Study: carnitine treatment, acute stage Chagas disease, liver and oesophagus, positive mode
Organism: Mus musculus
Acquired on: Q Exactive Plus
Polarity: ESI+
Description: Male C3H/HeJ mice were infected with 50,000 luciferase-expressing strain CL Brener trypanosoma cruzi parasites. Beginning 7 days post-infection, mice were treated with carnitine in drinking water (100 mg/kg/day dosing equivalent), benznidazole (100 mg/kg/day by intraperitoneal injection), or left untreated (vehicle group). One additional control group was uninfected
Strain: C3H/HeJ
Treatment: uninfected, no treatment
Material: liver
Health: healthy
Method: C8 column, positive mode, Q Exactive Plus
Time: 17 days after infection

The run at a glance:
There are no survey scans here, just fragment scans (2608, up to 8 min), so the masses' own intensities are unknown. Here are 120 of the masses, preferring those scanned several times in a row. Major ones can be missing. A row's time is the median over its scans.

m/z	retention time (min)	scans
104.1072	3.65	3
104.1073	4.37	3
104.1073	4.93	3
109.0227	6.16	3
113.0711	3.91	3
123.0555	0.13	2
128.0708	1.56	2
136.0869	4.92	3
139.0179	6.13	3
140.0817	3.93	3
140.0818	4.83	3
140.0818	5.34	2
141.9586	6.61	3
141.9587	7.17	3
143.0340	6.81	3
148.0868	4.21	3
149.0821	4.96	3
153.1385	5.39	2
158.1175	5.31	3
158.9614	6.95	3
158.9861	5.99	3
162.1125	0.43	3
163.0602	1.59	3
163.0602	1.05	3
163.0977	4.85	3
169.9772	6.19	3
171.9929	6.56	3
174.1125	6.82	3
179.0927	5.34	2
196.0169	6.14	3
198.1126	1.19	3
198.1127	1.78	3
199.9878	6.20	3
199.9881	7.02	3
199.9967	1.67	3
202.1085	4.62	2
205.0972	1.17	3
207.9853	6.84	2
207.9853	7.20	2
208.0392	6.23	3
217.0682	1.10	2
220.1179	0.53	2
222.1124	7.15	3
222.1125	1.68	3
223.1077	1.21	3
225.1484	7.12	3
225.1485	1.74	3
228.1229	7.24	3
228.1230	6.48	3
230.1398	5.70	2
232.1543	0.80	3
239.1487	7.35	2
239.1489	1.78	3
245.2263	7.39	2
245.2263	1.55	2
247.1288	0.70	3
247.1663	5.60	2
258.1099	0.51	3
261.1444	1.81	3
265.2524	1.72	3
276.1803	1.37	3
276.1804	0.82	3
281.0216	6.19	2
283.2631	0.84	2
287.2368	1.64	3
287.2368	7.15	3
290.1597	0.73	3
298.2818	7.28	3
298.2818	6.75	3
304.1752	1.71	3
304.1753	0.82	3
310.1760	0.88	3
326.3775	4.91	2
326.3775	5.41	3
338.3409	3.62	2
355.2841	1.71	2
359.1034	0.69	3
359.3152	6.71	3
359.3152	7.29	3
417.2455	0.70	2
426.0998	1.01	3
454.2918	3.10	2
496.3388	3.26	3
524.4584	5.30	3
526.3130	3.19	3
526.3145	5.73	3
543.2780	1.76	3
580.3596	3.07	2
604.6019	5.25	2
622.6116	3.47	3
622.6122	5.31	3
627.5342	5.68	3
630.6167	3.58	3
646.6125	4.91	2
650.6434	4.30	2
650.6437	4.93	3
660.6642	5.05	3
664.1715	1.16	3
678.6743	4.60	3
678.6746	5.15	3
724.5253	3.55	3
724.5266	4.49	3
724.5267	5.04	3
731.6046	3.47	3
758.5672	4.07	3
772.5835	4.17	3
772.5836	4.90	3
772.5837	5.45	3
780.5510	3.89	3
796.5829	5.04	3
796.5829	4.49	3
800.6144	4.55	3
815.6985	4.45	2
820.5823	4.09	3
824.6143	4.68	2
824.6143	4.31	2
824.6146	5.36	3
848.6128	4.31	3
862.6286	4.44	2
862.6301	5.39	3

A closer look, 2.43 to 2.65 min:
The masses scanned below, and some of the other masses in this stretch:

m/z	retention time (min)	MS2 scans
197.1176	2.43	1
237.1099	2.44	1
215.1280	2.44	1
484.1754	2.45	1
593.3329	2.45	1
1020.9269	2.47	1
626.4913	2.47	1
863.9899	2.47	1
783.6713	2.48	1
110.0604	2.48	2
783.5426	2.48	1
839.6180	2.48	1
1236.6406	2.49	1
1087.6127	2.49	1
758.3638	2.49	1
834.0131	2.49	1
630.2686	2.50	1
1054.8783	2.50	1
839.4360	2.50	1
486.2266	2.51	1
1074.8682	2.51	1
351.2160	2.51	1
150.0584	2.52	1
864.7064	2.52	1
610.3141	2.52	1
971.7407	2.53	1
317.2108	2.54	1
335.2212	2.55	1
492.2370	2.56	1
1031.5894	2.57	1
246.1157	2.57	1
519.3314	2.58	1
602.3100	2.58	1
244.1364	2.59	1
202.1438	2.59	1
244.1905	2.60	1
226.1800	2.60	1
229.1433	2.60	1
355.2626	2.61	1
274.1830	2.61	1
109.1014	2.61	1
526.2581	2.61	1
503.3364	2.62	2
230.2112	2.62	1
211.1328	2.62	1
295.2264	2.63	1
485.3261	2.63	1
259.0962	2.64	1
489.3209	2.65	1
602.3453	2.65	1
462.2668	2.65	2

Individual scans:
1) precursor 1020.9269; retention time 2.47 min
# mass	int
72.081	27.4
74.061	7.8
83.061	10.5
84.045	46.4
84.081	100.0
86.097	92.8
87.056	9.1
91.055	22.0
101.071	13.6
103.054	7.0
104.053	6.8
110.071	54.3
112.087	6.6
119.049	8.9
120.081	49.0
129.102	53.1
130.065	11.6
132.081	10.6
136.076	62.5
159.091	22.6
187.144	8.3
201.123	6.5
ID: Small ions: 159.091 C10H11N2+, 132.081 C9H10N+, 130.065 C9H8N+, 120.081 C8H10N+, 112.087 C5H10N3+, 110.071 C5H8N3+, 103.054 C8H7+, 101.071 C4H9N2O+, 91.055 C7H7+, 87.056 C3H7N2O+, 86.097 C5H12N+, 84.081 C5H10N+, 84.045 C4H6NO+, 83.061 C4H7N2+, 74.061 C3H8NO+, 72.081 C4H10N+. Commonly read as 159.091 (tryptophan immonium), 120.081 (phenylalanine immonium), 110.071 (histidine immonium), though other structures fit.

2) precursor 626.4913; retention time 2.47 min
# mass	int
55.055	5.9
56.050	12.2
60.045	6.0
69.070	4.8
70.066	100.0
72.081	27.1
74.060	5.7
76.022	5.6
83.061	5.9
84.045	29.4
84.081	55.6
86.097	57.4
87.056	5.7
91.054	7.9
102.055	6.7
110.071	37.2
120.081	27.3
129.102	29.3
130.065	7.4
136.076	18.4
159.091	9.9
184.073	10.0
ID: Small ions: 159.091 C10H11N2+, 130.065 C9H8N+, 120.081 C8H10N+, 110.071 C5H8N3+, 102.055 C4H8NO2+, 91.054 C7H7+, 87.056 C3H7N2O+, 86.097 C5H12N+, 84.081 C5H10N+, 84.045 C4H6NO+, 83.061 C4H7N2+, 74.060 C3H8NO+, 72.081 C4H10N+, 70.066 C4H8N+, 60.045 C2H6NO+, 56.050 C3H6N+, 55.055 C4H7+. Commonly read as 120.081 (phenylalanine immonium), 110.071 (histidine immonium), 84.081 (lysine or pipecolate immonium), though other structures fit.

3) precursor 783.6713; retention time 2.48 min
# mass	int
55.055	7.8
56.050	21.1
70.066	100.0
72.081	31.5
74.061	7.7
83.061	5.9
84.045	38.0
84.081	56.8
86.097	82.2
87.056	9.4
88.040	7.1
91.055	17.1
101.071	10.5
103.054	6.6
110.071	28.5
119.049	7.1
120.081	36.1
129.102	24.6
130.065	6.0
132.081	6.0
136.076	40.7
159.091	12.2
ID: Small ions: 159.091 C10H11N2+, 132.081 C9H10N+, 130.065 C9H8N+, 120.081 C8H10N+, 110.071 C5H8N3+, 103.054 C8H7+, 101.071 C4H9N2O+, 91.055 C7H7+, 88.040 C3H6NO2+, 87.056 C3H7N2O+, 86.097 C5H12N+, 84.081 C5H10N+, 84.045 C4H6NO+, 83.061 C4H7N2+, 74.061 C3H8NO+, 72.081 C4H10N+, 70.066 C4H8N+, 56.050 C3H6N+, 55.055 C4H7+. Commonly read as 120.081 (phenylalanine immonium), 110.071 (histidine immonium), 91.055 (benzyl or tropylium), though other structures fit.

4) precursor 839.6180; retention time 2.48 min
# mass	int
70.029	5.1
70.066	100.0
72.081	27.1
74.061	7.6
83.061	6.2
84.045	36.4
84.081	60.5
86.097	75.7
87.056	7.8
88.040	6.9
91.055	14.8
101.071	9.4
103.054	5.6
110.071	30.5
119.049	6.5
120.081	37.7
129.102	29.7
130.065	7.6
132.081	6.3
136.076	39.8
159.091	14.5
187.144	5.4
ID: Small ions: 159.091 C10H11N2+, 132.081 C9H10N+, 130.065 C9H8N+, 120.081 C8H10N+, 110.071 C5H8N3+, 103.054 C8H7+, 101.071 C4H9N2O+, 91.055 C7H7+, 88.040 C3H6NO2+, 87.056 C3H7N2O+, 86.097 C5H12N+, 84.081 C5H10N+, 84.045 C4H6NO+, 83.061 C4H7N2+, 74.061 C3H8NO+, 72.081 C4H10N+, 70.066 C4H8N+, 70.029 C3H4NO+. Commonly read as 120.081 (phenylalanine immonium), 110.071 (histidine immonium), 86.097 (leucine or isoleucine immonium), though other structures fit.

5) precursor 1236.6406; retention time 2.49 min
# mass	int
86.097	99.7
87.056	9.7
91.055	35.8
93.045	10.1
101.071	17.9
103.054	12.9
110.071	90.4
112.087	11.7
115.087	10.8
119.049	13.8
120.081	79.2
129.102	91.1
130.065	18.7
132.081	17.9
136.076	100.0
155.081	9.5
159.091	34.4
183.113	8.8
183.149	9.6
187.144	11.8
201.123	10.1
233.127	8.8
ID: Small ions: 159.091 C10H11N2+, 132.081 C9H10N+, 130.065 C9H8N+, 120.081 C8H10N+, 115.087 C5H11N2O+, 112.087 C5H10N3+, 110.071 C5H8N3+, 103.054 C8H7+, 101.071 C4H9N2O+, 93.045 C5H5N2+, 91.055 C7H7+, 87.056 C3H7N2O+, 86.097 C5H12N+. Commonly read as 159.091 (tryptophan immonium), 130.065 (indole methylene), 120.081 (phenylalanine immonium), though other structures fit.

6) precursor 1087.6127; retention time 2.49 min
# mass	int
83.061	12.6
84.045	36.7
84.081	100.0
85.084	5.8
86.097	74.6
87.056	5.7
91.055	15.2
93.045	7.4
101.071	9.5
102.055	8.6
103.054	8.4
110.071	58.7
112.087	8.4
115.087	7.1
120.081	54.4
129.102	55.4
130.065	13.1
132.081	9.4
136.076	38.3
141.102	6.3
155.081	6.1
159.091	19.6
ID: Small ions: 159.091 C10H11N2+, 132.081 C9H10N+, 130.065 C9H8N+, 120.081 C8H10N+, 115.087 C5H11N2O+, 112.087 C5H10N3+, 110.071 C5H8N3+, 103.054 C8H7+, 102.055 C4H8NO2+, 101.071 C4H9N2O+, 93.045 C5H5N2+, 91.055 C7H7+, 87.056 C3H7N2O+, 86.097 C5H12N+, 84.081 C5H10N+, 84.045 C4H6NO+, 83.061 C4H7N2+. Commonly read as 159.091 (tryptophan immonium), 120.081 (phenylalanine immonium), 110.071 (histidine immonium), though other structures fit.

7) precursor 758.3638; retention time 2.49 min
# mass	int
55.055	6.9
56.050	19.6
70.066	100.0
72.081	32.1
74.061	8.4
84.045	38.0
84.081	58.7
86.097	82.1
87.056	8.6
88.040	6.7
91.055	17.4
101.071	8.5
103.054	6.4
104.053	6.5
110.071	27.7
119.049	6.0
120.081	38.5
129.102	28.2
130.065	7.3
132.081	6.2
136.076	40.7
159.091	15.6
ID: Ranked ion formulas (unconfirmed): C43H56N3O5S2+ 0.31. Small ions: 159.091 C10H11N2+, 132.081 C9H10N+, 130.065 C9H8N+, 120.081 C8H10N+, 110.071 C5H8N3+, 103.054 C8H7+, 101.071 C4H9N2O+, 91.055 C7H7+, 88.040 C3H6NO2+, 87.056 C3H7N2O+, 86.097 C5H12N+, 84.081 C5H10N+, 84.045 C4H6NO+, 74.061 C3H8NO+, 72.081 C4H10N+, 70.066 C4H8N+, 56.050 C3H6N+, 55.055 C4H7+. Commonly read as 159.091 (tryptophan immonium), 120.081 (phenylalanine immonium), 110.071 (histidine immonium), though other structures fit.

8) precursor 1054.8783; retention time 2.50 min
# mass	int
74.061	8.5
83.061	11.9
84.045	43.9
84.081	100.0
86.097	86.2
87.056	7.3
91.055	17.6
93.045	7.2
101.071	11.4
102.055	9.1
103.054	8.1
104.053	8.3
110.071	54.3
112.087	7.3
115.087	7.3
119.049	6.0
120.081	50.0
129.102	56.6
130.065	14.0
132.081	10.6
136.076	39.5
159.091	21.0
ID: Small ions: 159.091 C10H11N2+, 132.081 C9H10N+, 130.065 C9H8N+, 120.081 C8H10N+, 115.087 C5H11N2O+, 112.087 C5H10N3+, 110.071 C5H8N3+, 103.054 C8H7+, 102.055 C4H8NO2+, 101.071 C4H9N2O+, 93.045 C5H5N2+, 91.055 C7H7+, 87.056 C3H7N2O+, 86.097 C5H12N+, 84.081 C5H10N+, 84.045 C4H6NO+, 83.061 C4H7N2+, 74.061 C3H8NO+. Commonly read as 159.091 (tryptophan immonium), 120.081 (phenylalanine immonium), 110.071 (histidine immonium), though other structures fit.

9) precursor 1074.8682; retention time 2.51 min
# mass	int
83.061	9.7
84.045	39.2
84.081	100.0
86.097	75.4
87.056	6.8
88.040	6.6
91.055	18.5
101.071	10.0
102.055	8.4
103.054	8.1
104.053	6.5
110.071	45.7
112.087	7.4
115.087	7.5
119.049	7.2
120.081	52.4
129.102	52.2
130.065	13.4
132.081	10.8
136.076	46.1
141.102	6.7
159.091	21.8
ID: Small ions: 159.091 C10H11N2+, 132.081 C9H10N+, 130.065 C9H8N+, 120.081 C8H10N+, 115.087 C5H11N2O+, 112.087 C5H10N3+, 110.071 C5H8N3+, 103.054 C8H7+, 102.055 C4H8NO2+, 101.071 C4H9N2O+, 91.055 C7H7+, 88.040 C3H6NO2+, 87.056 C3H7N2O+, 86.097 C5H12N+, 84.081 C5H10N+, 84.045 C4H6NO+, 83.061 C4H7N2+. Commonly read as 159.091 (tryptophan immonium), 120.081 (phenylalanine immonium), 110.071 (histidine immonium), though other structures fit.

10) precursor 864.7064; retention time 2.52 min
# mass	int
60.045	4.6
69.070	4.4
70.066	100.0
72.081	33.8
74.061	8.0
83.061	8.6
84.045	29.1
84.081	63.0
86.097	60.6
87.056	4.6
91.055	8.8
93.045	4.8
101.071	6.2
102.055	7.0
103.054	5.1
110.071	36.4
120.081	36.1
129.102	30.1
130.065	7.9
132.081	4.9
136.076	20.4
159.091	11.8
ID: Small ions: 159.091 C10H11N2+, 130.065 C9H8N+, 120.081 C8H10N+, 110.071 C5H8N3+, 103.054 C8H7+, 102.055 C4H8NO2+, 101.071 C4H9N2O+, 91.055 C7H7+, 86.097 C5H12N+, 84.081 C5H10N+, 84.045 C4H6NO+, 83.061 C4H7N2+, 74.061 C3H8NO+, 72.081 C4H10N+, 70.066 C4H8N+. Commonly read as 120.081 (phenylalanine immonium), 110.071 (histidine immonium), 86.097 (leucine or isoleucine immonium), though other structures fit.

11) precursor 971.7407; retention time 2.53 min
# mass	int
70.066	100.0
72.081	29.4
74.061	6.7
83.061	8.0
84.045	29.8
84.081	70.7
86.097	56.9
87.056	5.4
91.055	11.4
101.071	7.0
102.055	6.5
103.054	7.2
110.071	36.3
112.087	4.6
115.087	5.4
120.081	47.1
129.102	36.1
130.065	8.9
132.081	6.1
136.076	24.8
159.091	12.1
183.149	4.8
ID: Small ions: 159.091 C10H11N2+, 132.081 C9H10N+, 130.065 C9H8N+, 120.081 C8H10N+, 115.087 C5H11N2O+, 110.071 C5H8N3+, 103.054 C8H7+, 102.055 C4H8NO2+, 101.071 C4H9N2O+, 91.055 C7H7+, 87.056 C3H7N2O+, 86.097 C5H12N+, 84.081 C5H10N+, 84.045 C4H6NO+, 83.061 C4H7N2+, 74.061 C3H8NO+, 72.081 C4H10N+, 70.066 C4H8N+. Commonly read as 120.081 (phenylalanine immonium), 110.071 (histidine immonium), 86.097 (leucine or isoleucine immonium), though other structures fit.

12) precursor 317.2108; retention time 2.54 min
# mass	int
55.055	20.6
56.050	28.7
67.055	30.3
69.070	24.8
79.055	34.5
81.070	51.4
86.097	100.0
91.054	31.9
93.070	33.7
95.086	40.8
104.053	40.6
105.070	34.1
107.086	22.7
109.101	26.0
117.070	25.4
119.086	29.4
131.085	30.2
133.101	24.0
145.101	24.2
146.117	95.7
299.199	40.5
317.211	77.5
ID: Small ions: 145.101 C11H13+, 133.101 C10H13+, 131.085 C10H11+, 119.086 C9H11+, 117.070 C9H9+, 109.101 C8H13+, 107.086 C8H11+, 105.070 C8H9+, 95.086 C7H11+, 93.070 C7H9+, 91.054 C7H7+, 86.097 C5H12N+, 81.070 C6H9+, 79.055 C6H7+, 69.070 C5H9+, 67.055 C5H7+, 56.050 C3H6N+, 55.055 C4H7+. Commonly read as 91.054 (benzyl or tropylium), 86.097 (leucine or isoleucine immonium), though other structures fit.

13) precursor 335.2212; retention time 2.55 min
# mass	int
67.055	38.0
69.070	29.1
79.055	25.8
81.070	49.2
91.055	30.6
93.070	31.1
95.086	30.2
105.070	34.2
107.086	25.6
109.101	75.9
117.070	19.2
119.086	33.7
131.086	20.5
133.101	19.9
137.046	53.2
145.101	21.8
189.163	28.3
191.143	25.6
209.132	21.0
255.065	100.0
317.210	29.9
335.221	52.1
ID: Ion formula C20H31O4+; adduct and structure open.
Fragment ions: 67.055 C5H7+; 69.070 C5H9+; 79.055 C6H7+; 81.070 C6H9+; 91.055 C7H7+; 93.070 C7H9+; 95.086 C7H11+; 105.070 C8H9+; 107.086 C8H11+; 109.101 C8H13+; 117.070 C9H9+; 119.086 C9H11+; 131.086 C10H11+; 133.101 C10H13+; 145.101 C11H13+ (C9H18O4 lost); 189.163 C14H21+ (C6H10O4 lost); 191.143 C13H19O+ (C7H12O3 lost); 335.221 C20H31O4+ (precursor)

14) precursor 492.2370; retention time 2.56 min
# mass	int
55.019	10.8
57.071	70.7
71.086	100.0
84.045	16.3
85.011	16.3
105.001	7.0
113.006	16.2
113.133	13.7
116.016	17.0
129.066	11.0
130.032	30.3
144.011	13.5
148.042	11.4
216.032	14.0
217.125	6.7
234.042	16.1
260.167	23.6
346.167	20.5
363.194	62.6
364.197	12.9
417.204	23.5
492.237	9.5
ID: Ion C21H38N3O8S+, likely [M+H]+ of C21H37N3O8S; structure open.
Ranked candidates for C21H37N3O8S [M+H]+: CCCCC(CC)COC(=O)CCSCC(NC(=O)CCC(N)C(=O)O)C(=O)NCC(=O)O (in silico) 0.13; CCCCCCCCOC(=O)CCSCC(NC(=O)CCC(N)C(=O)O)C(=O)NCC(=O)O (in silico) 0.04; not listed 0.83
Fragment ions: 55.019 C3H3O+; 57.071 C4H9+; 71.086 C5H11+; 84.045 C4H6NO+; 85.011 C4H5S+; 105.001 C3H5O2S+; 113.006 C5H5OS+; 113.133 C8H17+; 116.016 C4H6NOS+; 129.066 C5H9N2O2+; 130.032 C5H8NOS+; 144.011 C5H6NO2S+; 148.042 C5H10NO2S+; 217.125 C11H21O2S+; 260.167 C13H26NO2S+; 363.194 C16H31N2O5S+ (C5H7NO3 lost); 417.204 C19H33N2O6S+ (C2H5NO2 lost); 492.237 C21H38N3O8S+ (precursor)

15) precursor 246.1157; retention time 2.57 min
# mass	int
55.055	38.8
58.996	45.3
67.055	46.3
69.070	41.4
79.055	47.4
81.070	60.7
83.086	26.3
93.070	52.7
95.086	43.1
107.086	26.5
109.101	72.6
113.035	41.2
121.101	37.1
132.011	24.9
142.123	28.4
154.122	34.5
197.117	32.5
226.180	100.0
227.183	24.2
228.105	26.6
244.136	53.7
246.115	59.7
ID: Small ions: 121.101 C9H13+, 109.101 C8H13+, 107.086 C8H11+, 95.086 C7H11+, 93.070 C7H9+, 83.086 C6H11+, 81.070 C6H9+, 79.055 C6H7+, 69.070 C5H9+, 67.055 C5H7+, 55.055 C4H7+.

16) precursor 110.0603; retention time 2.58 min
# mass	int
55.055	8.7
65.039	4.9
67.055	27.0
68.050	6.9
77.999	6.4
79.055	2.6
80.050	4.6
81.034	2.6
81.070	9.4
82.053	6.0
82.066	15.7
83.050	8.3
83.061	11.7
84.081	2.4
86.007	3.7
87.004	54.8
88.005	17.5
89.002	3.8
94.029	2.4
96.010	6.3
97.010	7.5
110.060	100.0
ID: Ion formula C6H8NO+; adduct and structure open. A better scan would help confirm this.

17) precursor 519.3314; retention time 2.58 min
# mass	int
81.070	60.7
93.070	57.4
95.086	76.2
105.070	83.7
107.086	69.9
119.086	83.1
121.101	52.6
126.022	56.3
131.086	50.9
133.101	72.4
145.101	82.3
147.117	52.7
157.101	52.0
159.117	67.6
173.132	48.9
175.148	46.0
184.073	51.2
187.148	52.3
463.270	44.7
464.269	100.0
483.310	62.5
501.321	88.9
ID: Losses from the precursor: H2O to 501.321, 2 H2O to 483.310, C4H8 to 463.270. Small ions: 173.132 C13H17+, 159.117 C12H15+, 157.101 C12H13+, 147.117 C11H15+, 145.101 C11H13+, 133.101 C10H13+, 131.086 C10H11+, 121.101 C9H13+, 119.086 C9H11+, 107.086 C8H11+, 105.070 C8H9+, 95.086 C7H11+, 93.070 C7H9+, 81.070 C6H9+.

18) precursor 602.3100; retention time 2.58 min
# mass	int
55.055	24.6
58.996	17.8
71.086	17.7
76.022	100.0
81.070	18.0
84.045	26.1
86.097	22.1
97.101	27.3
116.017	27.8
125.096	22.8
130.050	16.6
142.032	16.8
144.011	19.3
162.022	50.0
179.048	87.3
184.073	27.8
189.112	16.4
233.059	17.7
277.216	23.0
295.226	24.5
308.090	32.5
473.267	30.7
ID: Ion C28H48N3O9S+, likely [M+H]+ of C28H47N3O9S; structure open.
Fragment ions: 55.055 C4H7+; 58.996 C2H3S+; 71.086 C5H11+; 76.022 C2H6NS+; 81.070 C6H9+; 84.045 C4H6NO+; 86.097 C5H12N+; 97.101 C7H13+; 116.017 C4H6NOS+; 125.096 C8H13O+; 130.050 C5H8NO3+; 142.032 C6H8NOS+; 144.011 C5H6NO2S+; 179.048 C5H11N2O3S+; 189.112 C9H17O4+

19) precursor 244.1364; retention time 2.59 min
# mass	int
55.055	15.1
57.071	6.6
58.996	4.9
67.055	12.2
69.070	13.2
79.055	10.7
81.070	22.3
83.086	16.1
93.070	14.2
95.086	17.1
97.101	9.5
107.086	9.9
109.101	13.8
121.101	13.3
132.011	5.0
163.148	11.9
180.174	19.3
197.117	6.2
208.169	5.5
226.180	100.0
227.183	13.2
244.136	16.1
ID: Ion C12H22NO2S+, likely [M+H]+ of C12H21NO2S; structure open.
Ranked candidates for C12H21NO2S [M+H]+: CCCCCC=CCC1NC(C(=O)O)CS1 (in silico) 0.18; not listed 0.82
Fragment ions: 55.055 C4H7+ (C8H15NO2S lost); 57.071 C4H9+ (C8H13NO2S lost); 58.996 C2H3S+ (C10H19NO2 lost); 67.055 C5H7+ (C7H15NO2S lost); 69.070 C5H9+ (C7H13NO2S lost); 79.055 C6H7+ (C6H15NO2S lost); 81.070 C6H9+ (C6H13NO2S lost); 83.086 C6H11+ (C6H11NO2S lost); 93.070 C7H9+ (C5H13NO2S lost); 95.086 C7H11+ (C5H11NO2S lost); 97.101 C7H13+ (C5H9NO2S lost); 107.086 C8H11+ (C4H11NO2S lost); 109.101 C8H13+ (C4H9NO2S lost); 121.101 C9H13+ (C3H9NO2S lost); 132.011 C4H6NO2S+ (C8H16 lost); 163.148 C12H19+ (H3NO2S lost); 180.174 C12H22N+ (O2S lost); 244.136 C12H22NO2S+ (precursor)

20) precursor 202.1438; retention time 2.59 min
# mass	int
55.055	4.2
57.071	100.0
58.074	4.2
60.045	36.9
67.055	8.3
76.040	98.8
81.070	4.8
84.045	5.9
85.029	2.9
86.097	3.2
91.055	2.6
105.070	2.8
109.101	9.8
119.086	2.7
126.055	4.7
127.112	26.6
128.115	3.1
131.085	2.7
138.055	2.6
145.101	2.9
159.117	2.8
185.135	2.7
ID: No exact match. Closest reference: C8-homoserine lactone, CCCCCCCC(=O)NC1CCOC1=O ([M+H]+ 228.1594), shifted by -26.0157 (-C2H2). Likely C10H19NO3, observed as [M+H]+. The formula is firmer than the structure.
Fragment ions: 55.055 C4H7+ (C6H13NO3 lost); 57.071 C4H9+ (C6H11NO3 lost); 67.055 C5H7+ (C5H13NO3 lost); 76.040 C2H6NO2+ (C8H14O lost); 84.045 C4H6NO+ (C6H14O2 lost); 85.029 C4H5O2+ (C6H15NO lost); 109.101 C8H13+ (C2H7NO3 lost); 127.112 C8H15O+ (C2H5NO2 lost)

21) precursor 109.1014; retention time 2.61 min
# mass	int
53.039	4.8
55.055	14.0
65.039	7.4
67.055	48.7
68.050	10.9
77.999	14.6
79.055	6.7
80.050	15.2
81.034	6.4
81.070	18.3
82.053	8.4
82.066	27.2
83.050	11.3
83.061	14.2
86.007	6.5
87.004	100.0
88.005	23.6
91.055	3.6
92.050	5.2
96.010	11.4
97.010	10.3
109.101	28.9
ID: Ion formula probably C8H13+. A better scan would help confirm this. Some main peaks are unassigned, so the spectrum may be mixed.

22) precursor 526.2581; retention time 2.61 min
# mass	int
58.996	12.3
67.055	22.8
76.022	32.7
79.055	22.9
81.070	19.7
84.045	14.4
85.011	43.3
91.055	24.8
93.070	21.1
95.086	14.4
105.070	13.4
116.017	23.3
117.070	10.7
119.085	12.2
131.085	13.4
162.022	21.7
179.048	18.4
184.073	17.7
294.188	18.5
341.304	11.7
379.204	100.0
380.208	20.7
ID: Small ions: 131.085 C10H11+, 119.085 C9H11+, 117.070 C9H9+, 105.070 C8H9+, 95.086 C7H11+, 93.070 C7H9+, 91.055 C7H7+, 84.045 C4H6NO+, 81.070 C6H9+, 79.055 C6H7+, 67.055 C5H7+. Commonly read as 91.055 (benzyl or tropylium), though other structures fit.

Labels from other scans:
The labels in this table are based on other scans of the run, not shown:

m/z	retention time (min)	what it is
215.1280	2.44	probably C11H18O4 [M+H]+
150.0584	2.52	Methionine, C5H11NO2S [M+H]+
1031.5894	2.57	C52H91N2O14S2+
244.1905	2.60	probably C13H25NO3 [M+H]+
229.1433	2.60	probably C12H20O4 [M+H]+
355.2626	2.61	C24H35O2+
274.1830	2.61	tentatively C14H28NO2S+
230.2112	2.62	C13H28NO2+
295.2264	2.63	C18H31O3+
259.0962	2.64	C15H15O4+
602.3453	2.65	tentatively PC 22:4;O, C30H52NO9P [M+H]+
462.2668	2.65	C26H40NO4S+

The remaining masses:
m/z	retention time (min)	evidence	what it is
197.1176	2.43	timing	probably [M+H-H2O]+ of the molecule that gives 215.1280 (C11H18O4)
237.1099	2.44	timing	probably [M+Na]+ of the molecule that gives 215.1280 (C11H18O4)
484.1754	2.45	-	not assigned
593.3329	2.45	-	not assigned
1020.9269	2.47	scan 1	not assigned
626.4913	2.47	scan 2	not assigned
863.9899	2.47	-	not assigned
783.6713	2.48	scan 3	not assigned
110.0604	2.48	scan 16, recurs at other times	probably C6H8NO+ (perhaps background, or a peak's tail)
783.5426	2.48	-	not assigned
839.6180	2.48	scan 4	not assigned
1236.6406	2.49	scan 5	not assigned
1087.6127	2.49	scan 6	not assigned
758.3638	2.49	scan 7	not assigned
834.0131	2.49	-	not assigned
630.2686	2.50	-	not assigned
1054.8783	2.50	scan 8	not assigned
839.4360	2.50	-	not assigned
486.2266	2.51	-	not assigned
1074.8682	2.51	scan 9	not assigned
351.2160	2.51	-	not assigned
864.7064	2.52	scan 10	not assigned
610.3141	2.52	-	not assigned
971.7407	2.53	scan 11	not assigned
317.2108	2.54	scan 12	not assigned
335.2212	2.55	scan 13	C20H31O4+
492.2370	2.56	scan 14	probably C21H37N3O8S [M+H]+
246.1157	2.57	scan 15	not assigned
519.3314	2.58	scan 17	not assigned
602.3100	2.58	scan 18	probably C28H47N3O9S [M+H]+
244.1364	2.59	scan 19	probably C12H21NO2S [M+H]+
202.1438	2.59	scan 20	probably C10H19NO3 [M+H]+
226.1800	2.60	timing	probably [M+H-H2O]+ of the molecule that gives 244.1905 (C13H25NO3)
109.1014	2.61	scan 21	tentatively C8H13+ (the spectrum may be mixed)
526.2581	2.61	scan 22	not assigned
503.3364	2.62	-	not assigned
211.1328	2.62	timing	probably [M+H-H2O]+ of the molecule that gives 229.1433 (C12H20O4)
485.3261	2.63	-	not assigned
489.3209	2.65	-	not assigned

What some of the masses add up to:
- At 2.44 min, 3 masses probably come from one molecule, C11H18O4: 215.1280 [M+H]+, 237.1099 [M+Na]+ and 197.1176 [M+H-H2O]+.
- At 2.60 min, 2 masses probably come from one molecule, C13H25NO3: 244.1905 [M+H]+ and 226.1800 [M+H-H2O]+.
- At 2.60 min, 2 masses probably come from one molecule, C12H20O4: 229.1433 [M+H]+ and 211.1328 [M+H-H2O]+.